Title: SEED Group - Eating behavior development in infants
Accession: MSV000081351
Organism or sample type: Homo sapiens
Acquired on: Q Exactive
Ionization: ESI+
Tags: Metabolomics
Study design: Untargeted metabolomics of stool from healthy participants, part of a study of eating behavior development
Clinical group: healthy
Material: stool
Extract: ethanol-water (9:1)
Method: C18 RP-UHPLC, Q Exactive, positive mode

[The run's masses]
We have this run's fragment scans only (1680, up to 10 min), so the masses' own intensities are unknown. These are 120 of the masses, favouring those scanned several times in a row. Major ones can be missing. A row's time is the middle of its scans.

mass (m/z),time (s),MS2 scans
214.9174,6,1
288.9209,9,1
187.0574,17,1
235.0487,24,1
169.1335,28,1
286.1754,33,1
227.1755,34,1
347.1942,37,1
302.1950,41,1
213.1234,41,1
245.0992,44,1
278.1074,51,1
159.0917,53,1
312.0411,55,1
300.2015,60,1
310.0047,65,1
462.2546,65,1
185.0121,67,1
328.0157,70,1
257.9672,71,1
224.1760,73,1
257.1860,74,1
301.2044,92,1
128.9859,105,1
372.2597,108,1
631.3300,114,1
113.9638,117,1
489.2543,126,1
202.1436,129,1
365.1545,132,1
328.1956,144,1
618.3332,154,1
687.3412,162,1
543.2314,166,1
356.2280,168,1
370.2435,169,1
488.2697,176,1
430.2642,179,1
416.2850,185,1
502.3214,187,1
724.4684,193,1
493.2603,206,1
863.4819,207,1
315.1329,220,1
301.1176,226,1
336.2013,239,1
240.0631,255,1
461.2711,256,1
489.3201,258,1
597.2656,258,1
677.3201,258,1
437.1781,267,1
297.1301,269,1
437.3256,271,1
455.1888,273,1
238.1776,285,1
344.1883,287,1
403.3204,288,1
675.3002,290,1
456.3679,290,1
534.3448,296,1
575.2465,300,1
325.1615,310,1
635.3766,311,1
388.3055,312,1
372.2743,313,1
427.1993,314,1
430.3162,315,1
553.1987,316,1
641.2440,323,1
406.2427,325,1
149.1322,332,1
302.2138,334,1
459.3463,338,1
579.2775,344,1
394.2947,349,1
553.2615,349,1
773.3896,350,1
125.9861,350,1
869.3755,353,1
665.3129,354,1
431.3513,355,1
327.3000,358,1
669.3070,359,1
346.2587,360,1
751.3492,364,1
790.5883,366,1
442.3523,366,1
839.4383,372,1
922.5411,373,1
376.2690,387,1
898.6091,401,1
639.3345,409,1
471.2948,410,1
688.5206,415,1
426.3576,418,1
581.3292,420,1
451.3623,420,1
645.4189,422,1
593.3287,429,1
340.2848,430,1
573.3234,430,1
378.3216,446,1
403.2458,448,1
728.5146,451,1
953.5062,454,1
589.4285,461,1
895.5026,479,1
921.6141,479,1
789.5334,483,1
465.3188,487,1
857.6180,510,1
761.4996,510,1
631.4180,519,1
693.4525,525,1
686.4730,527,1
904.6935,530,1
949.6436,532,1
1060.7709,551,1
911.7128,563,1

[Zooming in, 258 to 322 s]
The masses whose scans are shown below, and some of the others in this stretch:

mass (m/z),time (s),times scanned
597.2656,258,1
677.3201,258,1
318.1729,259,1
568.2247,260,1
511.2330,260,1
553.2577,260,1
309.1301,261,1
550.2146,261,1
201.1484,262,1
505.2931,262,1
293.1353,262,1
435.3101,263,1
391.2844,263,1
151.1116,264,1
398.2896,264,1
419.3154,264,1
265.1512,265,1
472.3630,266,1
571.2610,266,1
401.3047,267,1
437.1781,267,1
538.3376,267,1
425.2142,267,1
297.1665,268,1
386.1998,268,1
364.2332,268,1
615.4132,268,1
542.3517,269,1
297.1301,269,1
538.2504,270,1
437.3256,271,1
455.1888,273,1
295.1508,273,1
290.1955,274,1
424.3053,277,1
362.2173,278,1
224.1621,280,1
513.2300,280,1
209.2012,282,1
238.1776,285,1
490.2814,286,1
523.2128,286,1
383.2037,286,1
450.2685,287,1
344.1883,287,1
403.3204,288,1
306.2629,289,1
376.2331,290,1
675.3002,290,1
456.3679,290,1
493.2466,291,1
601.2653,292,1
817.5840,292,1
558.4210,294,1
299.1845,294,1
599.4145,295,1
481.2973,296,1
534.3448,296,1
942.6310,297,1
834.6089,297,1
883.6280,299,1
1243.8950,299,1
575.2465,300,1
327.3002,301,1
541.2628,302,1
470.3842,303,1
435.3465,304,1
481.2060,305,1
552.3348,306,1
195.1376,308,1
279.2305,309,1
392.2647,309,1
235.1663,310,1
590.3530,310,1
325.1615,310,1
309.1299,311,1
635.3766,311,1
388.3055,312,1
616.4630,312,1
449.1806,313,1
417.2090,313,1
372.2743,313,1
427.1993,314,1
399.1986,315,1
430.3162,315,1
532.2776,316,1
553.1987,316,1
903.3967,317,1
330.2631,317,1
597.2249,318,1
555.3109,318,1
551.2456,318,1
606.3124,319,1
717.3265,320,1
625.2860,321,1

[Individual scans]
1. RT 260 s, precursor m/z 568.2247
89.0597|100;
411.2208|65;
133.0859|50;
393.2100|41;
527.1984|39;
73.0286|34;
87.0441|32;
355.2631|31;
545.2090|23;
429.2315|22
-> Small ions: 89.0597 C4H9O2+, 87.0441 C4H7O2+, 73.0286 C3H5O2+. Possible markers: 89.0597 (polyethylene glycol unit). Tentative formulas, best first: C23H38NO15+, score 0.48.

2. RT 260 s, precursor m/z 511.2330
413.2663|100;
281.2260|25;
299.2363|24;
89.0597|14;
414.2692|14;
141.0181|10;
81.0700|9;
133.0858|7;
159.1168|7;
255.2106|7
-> Ion C24H40NaO8S+, likely [M+Na]+ of C24H40O8S; structure open. Confidence 0.90. Likely class: Steroids and steroid derivatives. A better scan would help confirm this.
Peaks: 81.0700 = C6H9+; 89.0597 = C4H9O2+; 141.0181 = C6H5O4+; 159.1168 = C12H15+; 255.2106 = C19H27+; 299.2363 = C21H31O+; 413.2663 = C24H38NaO4+ (H2O4S lost)

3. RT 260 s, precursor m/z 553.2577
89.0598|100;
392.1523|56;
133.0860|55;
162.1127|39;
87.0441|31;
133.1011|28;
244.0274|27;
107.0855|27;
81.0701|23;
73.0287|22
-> Small ions: 162.1127 C7H16NO3+, 107.0855 C8H11+, 89.0598 C4H9O2+, 87.0441 C4H7O2+, 81.0701 C6H9+, 73.0287 C3H5O2+. Possible markers: 89.0598 (polyethylene glycol unit). Tentative formulas, best first: C27H41N2O8S+, score 0.28.

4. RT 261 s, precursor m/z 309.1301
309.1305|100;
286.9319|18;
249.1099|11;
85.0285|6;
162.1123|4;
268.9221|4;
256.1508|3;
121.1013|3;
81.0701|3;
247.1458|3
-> Losses from the precursor: C2H4O2 to 249.1099. Small ions: 121.1013 C9H13+, 85.0285 C4H5O2+, 81.0701 C6H9+.

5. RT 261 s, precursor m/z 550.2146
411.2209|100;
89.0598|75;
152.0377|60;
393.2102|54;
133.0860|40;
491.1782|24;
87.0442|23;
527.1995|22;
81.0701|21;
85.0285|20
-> Small ions: 89.0598 C4H9O2+, 87.0442 C4H7O2+, 85.0285 C4H5O2+, 81.0701 C6H9+. Possible markers: 89.0598 (polyethylene glycol unit).

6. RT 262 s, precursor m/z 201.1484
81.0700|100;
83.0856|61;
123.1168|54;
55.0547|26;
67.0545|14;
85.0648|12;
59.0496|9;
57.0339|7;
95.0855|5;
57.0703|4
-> Ion C11H21O3+, likely [M+H]+ of C11H20O3; structure open. Confidence 0.88.
Peaks: 55.0547 = C4H7+ (C7H14O3 lost); 57.0339 = C3H5O+ (C8H16O2 lost); 57.0703 = C4H9+ (C7H12O3 lost); 59.0496 = C3H7O+ (C8H14O2 lost); 67.0545 = C5H7+ (C6H14O3 lost); 81.0700 = C6H9+ (C5H12O3 lost); 83.0856 = C6H11+ (C5H10O3 lost); 85.0648 = C5H9O+ (C6H12O2 lost); 95.0855 = C7H11+ (C4H10O3 lost); 123.1168 = C9H15+ (C2H6O3 lost)

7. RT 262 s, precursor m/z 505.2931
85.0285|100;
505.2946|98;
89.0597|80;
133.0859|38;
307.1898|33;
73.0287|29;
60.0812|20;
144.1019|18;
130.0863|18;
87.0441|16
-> Tentative composition C30H42NaO5+. This ion alone may not settle the call. Confidence 0.60.
Peaks: 73.0287 = C3H5O2+; 85.0285 = C4H5O2+; 87.0441 = C4H7O2+; 307.1898 = C18H27O4+ (C12H15NaO lost); 505.2946 = precursor

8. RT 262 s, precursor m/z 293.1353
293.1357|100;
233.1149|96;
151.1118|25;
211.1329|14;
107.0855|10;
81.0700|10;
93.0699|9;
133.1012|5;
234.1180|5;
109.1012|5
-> Tentative composition C14H22NaO5+. Confidence 0.69.
Peaks: 81.0700 = C6H9+; 93.0699 = C7H9+; 107.0855 = C8H11+ (C6H11NaO5 lost); 109.1012 = C8H13+ (C6H9NaO5 lost); 151.1118 = C10H15O+ (C4H7NaO4 lost); 211.1329 = C12H19O3+ (C2H3NaO2 lost); 233.1149 = C12H18NaO3+ (C2H4O2 lost); 293.1357 = precursor

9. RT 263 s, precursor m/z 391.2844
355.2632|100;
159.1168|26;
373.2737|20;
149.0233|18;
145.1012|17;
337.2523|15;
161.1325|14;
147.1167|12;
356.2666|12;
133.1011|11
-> [M+H-H2O]+ of C24H40O5; probably cholic acid, CC(CCC(=O)O)C1CCC2C3C(O)CC4CC(O)CCC4(C)C3CC(O)C12C or a near isomer. Confidence 0.82. Likely class: Steroids and steroid derivatives.
Candidates, with the chance of each: cholic acid, CC(CCC(=O)O)C1CCC2C3C(O)CC4CC(O)CCC4(C)C3CC(O)C12C as [M+H-H2O]+ (27%); 3beta-Hydroxy-11-oxo-5beta-cholan-24-oic Acid, CC(CCC(=O)O)C1CCC2C3CCC4CC(O)CCC4(C)C3C(=O)CC12C as [M+H]+ (5%); 3alpha,12beta-Dihydroxy-5beta-chol-9(11)-en-24-oic Acid, CC(CCC(=O)O)C1CCC2C3CCC4CC(O)CCC4(C)C3=CC(O)C12C as [M+H]+ (5%); not listed (63%)
Peaks: 145.1012 = C11H13+; 147.1167 = C11H15+; 149.0233 = C8H5O3+; 159.1168 = C12H15+; 161.1325 = C12H17+; 337.2523 = C24H33O+ (3 H2O lost); 355.2632 = C24H35O2+ (2 H2O lost); 373.2737 = C24H37O3+ (H2O lost)

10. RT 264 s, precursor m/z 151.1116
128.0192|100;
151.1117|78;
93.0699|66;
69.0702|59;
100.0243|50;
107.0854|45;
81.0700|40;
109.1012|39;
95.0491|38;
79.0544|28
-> The ion is C10H15O+. Confidence 1.00.
Peaks: 69.0702 = C5H9+ (C5H6O lost); 79.0544 = C6H7+ (C4H8O lost); 81.0700 = C6H9+ (C4H6O lost); 93.0699 = C7H9+ (C3H6O lost); 95.0491 = C6H7O+ (C4H8 lost); 107.0854 = C8H11+ (C2H4O lost); 109.1012 = C8H13+ (C2H2O lost); 151.1117 = precursor

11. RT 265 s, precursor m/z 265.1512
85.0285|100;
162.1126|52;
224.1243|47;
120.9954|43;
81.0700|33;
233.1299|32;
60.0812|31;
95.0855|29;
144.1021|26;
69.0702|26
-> Small ions: 162.1126 C7H16NO3+, 144.1021 C7H14NO2+, 95.0855 C7H11+, 85.0285 C4H5O2+, 81.0700 C6H9+, 69.0702 C5H9+, 60.0812 C3H10N+. Possible markers: 85.0285 (the acylcarnitine marker).

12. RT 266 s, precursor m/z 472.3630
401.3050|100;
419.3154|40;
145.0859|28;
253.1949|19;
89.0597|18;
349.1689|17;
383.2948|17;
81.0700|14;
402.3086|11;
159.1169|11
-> Ion C26H50NO6+, likely [M+NH4]+ of C26H46O6; structure open. Confidence 0.88. Likely class: Steroids and steroid derivatives.
Candidates for C26H46O6 [M+NH4]+, with the chance of each: 27-Norcholestanehexol, CC(CCC(O)C(O)CO)C1CCC2C3C(O)CC4CC(O)CCC4(C)C3CC(O)C12C (44%); not listed (56%)
Peaks: 81.0700 = C6H9+; 145.0859 = C7H13O3+; 159.1169 = C12H15+; 253.1949 = C19H25+; 383.2948 = C26H39O2+; 401.3050 = C26H41O3+; 419.3154 = C26H43O4+ (2 H2O + NH3 lost)

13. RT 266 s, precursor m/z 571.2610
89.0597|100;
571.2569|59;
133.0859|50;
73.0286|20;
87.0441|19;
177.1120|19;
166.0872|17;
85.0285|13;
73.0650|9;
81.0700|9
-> Small ions: 89.0597 C4H9O2+, 87.0441 C4H7O2+, 85.0285 C4H5O2+, 81.0700 C6H9+, 73.0650 C4H9O+, 73.0286 C3H5O2+. Possible markers: 89.0597 (polyethylene glycol unit). Tentative formulas, best first: C25H39N4O11+, score 0.22.

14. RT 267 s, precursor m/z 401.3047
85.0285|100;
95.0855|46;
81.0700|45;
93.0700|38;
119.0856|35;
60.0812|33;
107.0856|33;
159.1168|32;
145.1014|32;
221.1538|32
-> Small ions: 159.1168 C12H15+, 145.1014 C11H13+, 119.0856 C9H11+, 107.0856 C8H11+, 95.0855 C7H11+, 93.0700 C7H9+, 85.0285 C4H5O2+, 81.0700 C6H9+, 60.0812 C3H10N+. Possible markers: 85.0285 (the acylcarnitine marker).

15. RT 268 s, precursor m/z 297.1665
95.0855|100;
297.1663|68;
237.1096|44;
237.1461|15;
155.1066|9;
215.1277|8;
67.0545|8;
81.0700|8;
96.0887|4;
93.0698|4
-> Ion C14H26NaO5+, likely [M+Na]+ of C14H26O5; structure open. Confidence 0.79.
Peaks: 67.0545 = C5H7+; 81.0700 = C6H9+; 93.0698 = C7H9+; 95.0855 = C7H11+; 155.1066 = C9H15O2+ (C5H11NaO3 lost); 215.1277 = C11H19O4+ (C3H7NaO lost); 237.1096 = C11H18NaO4+ (C3H8O lost); 237.1461 = C12H22NaO3+ (C2H4O2 lost); 297.1663 = precursor

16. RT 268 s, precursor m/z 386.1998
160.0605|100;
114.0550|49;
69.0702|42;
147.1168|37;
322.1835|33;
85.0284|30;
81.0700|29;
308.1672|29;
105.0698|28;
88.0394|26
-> Tentative composition C19H32NO5S+. Confidence 0.81.
Peaks: 69.0702 = C5H9+; 81.0700 = C6H9+; 85.0284 = C4H5O2+; 88.0394 = C3H6NO2+; 105.0698 = C8H9+; 114.0550 = C5H8NO2+; 147.1168 = C11H15+; 160.0605 = C6H10NO4+; 308.1672 = C17H26NO2S+ (C2H6O3 lost); 322.1835 = C18H28NO2S+ (CH2O2 + H2O lost)

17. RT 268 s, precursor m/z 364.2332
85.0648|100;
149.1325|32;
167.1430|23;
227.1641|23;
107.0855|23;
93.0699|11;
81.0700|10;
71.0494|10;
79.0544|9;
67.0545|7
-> Tentative composition C17H34NO7+. Confidence 0.63.
Peaks: 67.0545 = C5H7+; 71.0494 = C4H7O+; 79.0544 = C6H7+; 81.0700 = C6H9+; 85.0648 = C5H9O+; 93.0699 = C7H9+; 107.0855 = C8H11+; 149.1325 = C11H17+; 167.1430 = C11H19O+ (C6H15NO6 lost); 227.1641 = C13H23O3+ (C4H11NO4 lost)

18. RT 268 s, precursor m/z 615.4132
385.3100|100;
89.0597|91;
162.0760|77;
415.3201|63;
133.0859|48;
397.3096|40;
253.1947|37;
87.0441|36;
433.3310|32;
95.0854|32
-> Small ions: 95.0854 C7H11+, 89.0597 C4H9O2+, 87.0441 C4H7O2+. Possible markers: 89.0597 (polyethylene glycol unit).

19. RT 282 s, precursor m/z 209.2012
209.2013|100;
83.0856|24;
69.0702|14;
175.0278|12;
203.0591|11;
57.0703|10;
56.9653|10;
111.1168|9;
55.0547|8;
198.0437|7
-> Tentative composition C13H25N2+. Confidence 0.82.
Peaks: 55.0547 = C4H7+ (C9H18N2 lost); 57.0703 = C4H9+ (C9H16N2 lost); 69.0702 = C5H9+ (C8H16N2 lost); 83.0856 = C6H11+ (C7H14N2 lost); 111.1168 = C8H15+ (C5H10N2 lost); 209.2013 = precursor

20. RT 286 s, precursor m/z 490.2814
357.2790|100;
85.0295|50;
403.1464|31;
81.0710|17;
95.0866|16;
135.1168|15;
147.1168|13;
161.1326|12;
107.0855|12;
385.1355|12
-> Tentative composition C24H44NO7S+. A better scan would help confirm this.

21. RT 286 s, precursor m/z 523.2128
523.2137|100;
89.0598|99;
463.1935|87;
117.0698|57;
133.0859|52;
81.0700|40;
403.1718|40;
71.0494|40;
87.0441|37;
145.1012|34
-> Tentative composition C24H36NaO11+. This ion alone may not settle the call. Confidence 0.71.
Peaks: 71.0494 = C4H7O+; 81.0700 = C6H9+; 87.0441 = C4H7O2+; 89.0598 = C4H9O2+; 117.0698 = C9H9+; 145.1012 = C11H13+; 403.1718 = C20H28NaO7+ (C4H8O4 lost); 463.1935 = C22H32NaO9+ (C2H4O2 lost); 523.2137 = precursor

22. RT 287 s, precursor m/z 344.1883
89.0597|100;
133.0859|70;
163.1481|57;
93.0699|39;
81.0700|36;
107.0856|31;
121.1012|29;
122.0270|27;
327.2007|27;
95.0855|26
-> Tentative composition C17H30NO4S+. Confidence 0.63.
Peaks: 81.0700 = C6H9+; 93.0699 = C7H9+; 95.0855 = C7H11+; 107.0856 = C8H11+; 121.1012 = C9H13+; 122.0270 = C3H8NO2S+; 163.1481 = C12H19+ (C5H11NO4S lost)

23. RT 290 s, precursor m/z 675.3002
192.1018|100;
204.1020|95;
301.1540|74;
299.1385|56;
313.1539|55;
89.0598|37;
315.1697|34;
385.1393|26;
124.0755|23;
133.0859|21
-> Small ions: 89.0598 C4H9O2+. Possible markers: 89.0598 (polyethylene glycol unit).

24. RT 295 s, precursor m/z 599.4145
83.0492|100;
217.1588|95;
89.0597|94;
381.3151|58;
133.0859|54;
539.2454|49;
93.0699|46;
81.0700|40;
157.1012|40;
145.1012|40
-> Tentative formulas, best first: C33H59O9+, score 0.61. Top candidate: [M+H]+ of C33H58O9. Assuming C33H59O9+: fragments: 217.1588 C15H21O+, 157.1012 C12H13+, 145.1012 C11H13+, 93.0699 C7H9+, 83.0492 C5H7O+, 81.0700 C6H9+.

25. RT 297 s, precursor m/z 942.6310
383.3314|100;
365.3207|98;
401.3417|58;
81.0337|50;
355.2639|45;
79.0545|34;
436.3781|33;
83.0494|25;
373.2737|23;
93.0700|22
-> Tentative composition C54H88NO12+. This ion alone may not settle the call. Confidence 0.52.
Peaks: 79.0545 = C6H7+; 81.0337 = C5H5O+; 83.0494 = C5H7O+; 93.0700 = C7H9+; 355.2639 = C24H35O2+; 365.3207 = C27H41+; 373.2737 = C24H37O3+; 383.3314 = C27H43O+; 401.3417 = C27H45O2+; 436.3781 = C27H50NO3+

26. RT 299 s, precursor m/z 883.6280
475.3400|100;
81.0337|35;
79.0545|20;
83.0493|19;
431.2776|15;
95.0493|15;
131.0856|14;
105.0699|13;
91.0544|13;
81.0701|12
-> Small ions: 131.0856 C10H11+, 105.0699 C8H9+, 95.0493 C6H7O+, 91.0544 C7H7+, 83.0493 C5H7O+, 81.0701 C6H9+, 81.0337 C5H5O+, 79.0545 C6H7+.

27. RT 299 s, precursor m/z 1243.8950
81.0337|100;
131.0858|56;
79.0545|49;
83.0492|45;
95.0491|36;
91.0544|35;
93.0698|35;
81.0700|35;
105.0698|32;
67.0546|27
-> Small ions: 131.0858 C10H11+, 105.0698 C8H9+, 95.0491 C6H7O+, 93.0698 C7H9+, 91.0544 C7H7+, 83.0492 C5H7O+, 81.0700 C6H9+, 81.0337 C5H5O+, 79.0545 C6H7+, 67.0546 C5H7+. Possible markers: 91.0544 (benzyl or tropylium).

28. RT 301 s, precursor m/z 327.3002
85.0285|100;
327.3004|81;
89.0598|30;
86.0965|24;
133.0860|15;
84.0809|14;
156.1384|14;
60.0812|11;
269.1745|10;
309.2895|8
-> Tentative composition C19H39N2O2+. This ion alone may not settle the call. Confidence 0.58.
Peaks: 60.0812 = C3H10N+; 84.0809 = C5H10N+; 85.0285 = C4H5O2+; 86.0965 = C5H12N+; 156.1384 = C9H18NO+ (C10H21NO lost); 309.2895 = C19H37N2O+ (H2O lost); 327.3004 = precursor

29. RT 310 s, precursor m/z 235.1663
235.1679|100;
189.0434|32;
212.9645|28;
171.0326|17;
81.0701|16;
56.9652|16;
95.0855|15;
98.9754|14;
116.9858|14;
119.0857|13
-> The ion is C13H24NaO2+. This ion alone may not settle the call.

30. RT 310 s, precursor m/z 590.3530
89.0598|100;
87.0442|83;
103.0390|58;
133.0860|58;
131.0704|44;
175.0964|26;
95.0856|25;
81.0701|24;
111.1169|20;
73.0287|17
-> Ion C29H52NO11+, likely [M+NH4]+ of C29H48O11; structure open. Confidence 0.84.
Peaks: 73.0287 = C3H5O2+; 81.0701 = C6H9+; 87.0442 = C4H7O2+; 89.0598 = C4H9O2+; 95.0856 = C7H11+; 103.0390 = C4H7O3+; 111.1169 = C8H15+; 131.0704 = C6H11O3+; 175.0964 = C8H15O4+

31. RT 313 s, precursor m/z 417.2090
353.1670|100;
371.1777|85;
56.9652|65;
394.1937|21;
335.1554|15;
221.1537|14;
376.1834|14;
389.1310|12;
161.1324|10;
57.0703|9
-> Small ions: 161.1324 C12H17+, 57.0703 C4H9+.

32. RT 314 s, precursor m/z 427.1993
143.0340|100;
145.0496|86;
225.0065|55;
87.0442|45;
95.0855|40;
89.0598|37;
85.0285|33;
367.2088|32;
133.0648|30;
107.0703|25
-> Small ions: 107.0703 C4H11O3+, 95.0855 C7H11+, 89.0598 C4H9O2+, 87.0442 C4H7O2+, 85.0285 C4H5O2+. Possible markers: 89.0598 (polyethylene glycol unit).

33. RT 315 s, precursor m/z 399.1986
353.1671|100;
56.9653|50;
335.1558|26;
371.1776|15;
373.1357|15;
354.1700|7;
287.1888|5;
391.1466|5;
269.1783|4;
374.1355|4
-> Tentative composition C18H32NaO8+. This ion alone may not settle the call. Much of the strong signal is not assigned to this ion.

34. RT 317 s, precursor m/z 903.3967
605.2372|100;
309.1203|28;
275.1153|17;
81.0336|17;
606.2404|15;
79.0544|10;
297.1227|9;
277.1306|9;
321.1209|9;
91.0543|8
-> Small ions: 91.0543 C7H7+, 81.0336 C5H5O+, 79.0544 C6H7+.

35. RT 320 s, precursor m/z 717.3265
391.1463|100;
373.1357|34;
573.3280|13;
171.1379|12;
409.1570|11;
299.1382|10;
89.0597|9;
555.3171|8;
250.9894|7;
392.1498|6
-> Small ions: 171.1379 C10H19O2+, 89.0597 C4H9O2+.

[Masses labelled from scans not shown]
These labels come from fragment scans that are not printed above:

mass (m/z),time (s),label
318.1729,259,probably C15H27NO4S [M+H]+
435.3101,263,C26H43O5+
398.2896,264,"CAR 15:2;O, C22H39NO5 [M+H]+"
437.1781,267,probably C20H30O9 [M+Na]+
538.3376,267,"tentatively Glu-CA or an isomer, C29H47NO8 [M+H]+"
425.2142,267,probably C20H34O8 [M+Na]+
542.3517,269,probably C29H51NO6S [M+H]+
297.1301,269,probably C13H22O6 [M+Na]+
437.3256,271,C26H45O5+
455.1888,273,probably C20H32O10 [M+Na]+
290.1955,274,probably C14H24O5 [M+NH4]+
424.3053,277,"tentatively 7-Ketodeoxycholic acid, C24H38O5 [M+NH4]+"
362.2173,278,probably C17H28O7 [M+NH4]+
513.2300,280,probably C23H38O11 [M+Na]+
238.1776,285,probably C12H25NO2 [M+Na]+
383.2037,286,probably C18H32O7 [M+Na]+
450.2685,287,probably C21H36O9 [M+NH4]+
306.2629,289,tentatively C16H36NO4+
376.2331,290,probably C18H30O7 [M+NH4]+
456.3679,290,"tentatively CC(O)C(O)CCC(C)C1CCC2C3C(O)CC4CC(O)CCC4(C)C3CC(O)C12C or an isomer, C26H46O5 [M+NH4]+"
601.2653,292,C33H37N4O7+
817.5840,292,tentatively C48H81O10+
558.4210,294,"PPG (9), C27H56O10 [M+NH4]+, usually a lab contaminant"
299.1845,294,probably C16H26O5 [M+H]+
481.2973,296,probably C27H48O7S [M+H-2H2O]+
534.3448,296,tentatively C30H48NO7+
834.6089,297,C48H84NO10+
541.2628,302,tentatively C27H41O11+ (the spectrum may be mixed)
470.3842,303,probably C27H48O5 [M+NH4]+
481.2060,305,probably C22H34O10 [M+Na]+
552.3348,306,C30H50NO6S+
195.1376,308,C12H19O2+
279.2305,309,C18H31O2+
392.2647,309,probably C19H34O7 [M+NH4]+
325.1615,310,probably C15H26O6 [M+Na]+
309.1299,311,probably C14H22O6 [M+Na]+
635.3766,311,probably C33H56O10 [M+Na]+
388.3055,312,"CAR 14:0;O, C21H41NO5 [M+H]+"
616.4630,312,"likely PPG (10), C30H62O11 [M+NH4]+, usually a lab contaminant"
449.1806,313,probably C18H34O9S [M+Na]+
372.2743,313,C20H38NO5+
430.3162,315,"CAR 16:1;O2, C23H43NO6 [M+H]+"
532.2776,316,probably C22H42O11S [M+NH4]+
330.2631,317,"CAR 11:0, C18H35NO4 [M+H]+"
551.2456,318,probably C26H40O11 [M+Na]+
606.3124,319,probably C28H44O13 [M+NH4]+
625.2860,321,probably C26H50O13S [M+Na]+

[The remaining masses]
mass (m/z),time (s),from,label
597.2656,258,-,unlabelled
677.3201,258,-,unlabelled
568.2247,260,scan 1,unlabelled
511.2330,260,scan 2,probably C24H40O8S [M+Na]+
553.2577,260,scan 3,unlabelled
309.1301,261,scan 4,unlabelled
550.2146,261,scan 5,unlabelled
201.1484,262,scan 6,probably C11H20O3 [M+H]+
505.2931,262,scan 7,tentatively C30H42NaO5+
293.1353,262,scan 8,tentatively C14H22NaO5+
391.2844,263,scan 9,"likely cholic acid or an isomer, C24H40O5 [M+H-H2O]+"
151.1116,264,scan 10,C10H15O+
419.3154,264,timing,probably [M+H-2H2O]+ of the molecule that gives 472.3630 (C26H46O6)
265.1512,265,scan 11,unlabelled
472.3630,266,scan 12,probably C26H46O6 [M+NH4]+
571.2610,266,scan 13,unlabelled
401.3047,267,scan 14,unlabelled
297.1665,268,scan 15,probably C14H26O5 [M+Na]+
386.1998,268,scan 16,tentatively C19H32NO5S+
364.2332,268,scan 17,tentatively C17H34NO7+
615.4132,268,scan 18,unlabelled
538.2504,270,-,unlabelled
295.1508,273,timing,probably [M+Na]+ of the molecule that gives 290.1955 (C14H24O5)
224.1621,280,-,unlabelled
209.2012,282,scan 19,tentatively C13H25N2+
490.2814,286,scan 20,tentatively C24H44NO7S+
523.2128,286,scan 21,tentatively C24H36NaO11+
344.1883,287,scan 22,tentatively C17H30NO4S+
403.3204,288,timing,probably [M+H-2H2O]+ of the molecule that gives 456.3679 (C26H46O5)
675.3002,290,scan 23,unlabelled
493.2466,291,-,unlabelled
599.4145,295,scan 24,unlabelled
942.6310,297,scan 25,tentatively C54H88NO12+
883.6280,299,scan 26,unlabelled
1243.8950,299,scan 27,unlabelled
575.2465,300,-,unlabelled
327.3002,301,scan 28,tentatively C19H39N2O2+
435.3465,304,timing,probably [M+H-H2O]+ of the molecule that gives 470.3842 (C27H48O5)
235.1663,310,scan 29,probably C13H24NaO2+
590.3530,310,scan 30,probably C29H48O11 [M+NH4]+
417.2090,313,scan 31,unlabelled
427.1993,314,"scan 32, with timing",probably [M+H]+ of the molecule that gives 449.1806 (C18H34O9S)
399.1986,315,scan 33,tentatively C18H32NaO8+ (the spectrum may be mixed)
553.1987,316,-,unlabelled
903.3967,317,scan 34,unlabelled
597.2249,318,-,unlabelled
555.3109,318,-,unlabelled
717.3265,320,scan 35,unlabelled

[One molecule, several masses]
- At 266 s, 2 masses probably come from one molecule, C26H46O6: 472.3630 [M+NH4]+ and 419.3154 [M+H-2H2O]+.
- At 274 s, 2 masses probably come from one molecule, C14H24O5: 290.1955 [M+NH4]+ and 295.1508 [M+Na]+.
- At 290 s, 2 masses probably come from one molecule, tentatively CC(O)C(O)CCC(C)C1CCC2C3C(O)CC4CC(O)CCC4(C)C3CC(O)C12C or an isomer (C26H46O5): 456.3679 [M+NH4]+ and 403.3204 [M+H-2H2O]+.
- At 303 s, 2 masses probably come from one molecule, C27H48O5: 470.3842 [M+NH4]+ and 435.3465 [M+H-H2O]+.
- At 313 s, 2 masses probably come from one molecule, C18H34O9S: 449.1806 [M+Na]+ and 427.1993 [M+H]+.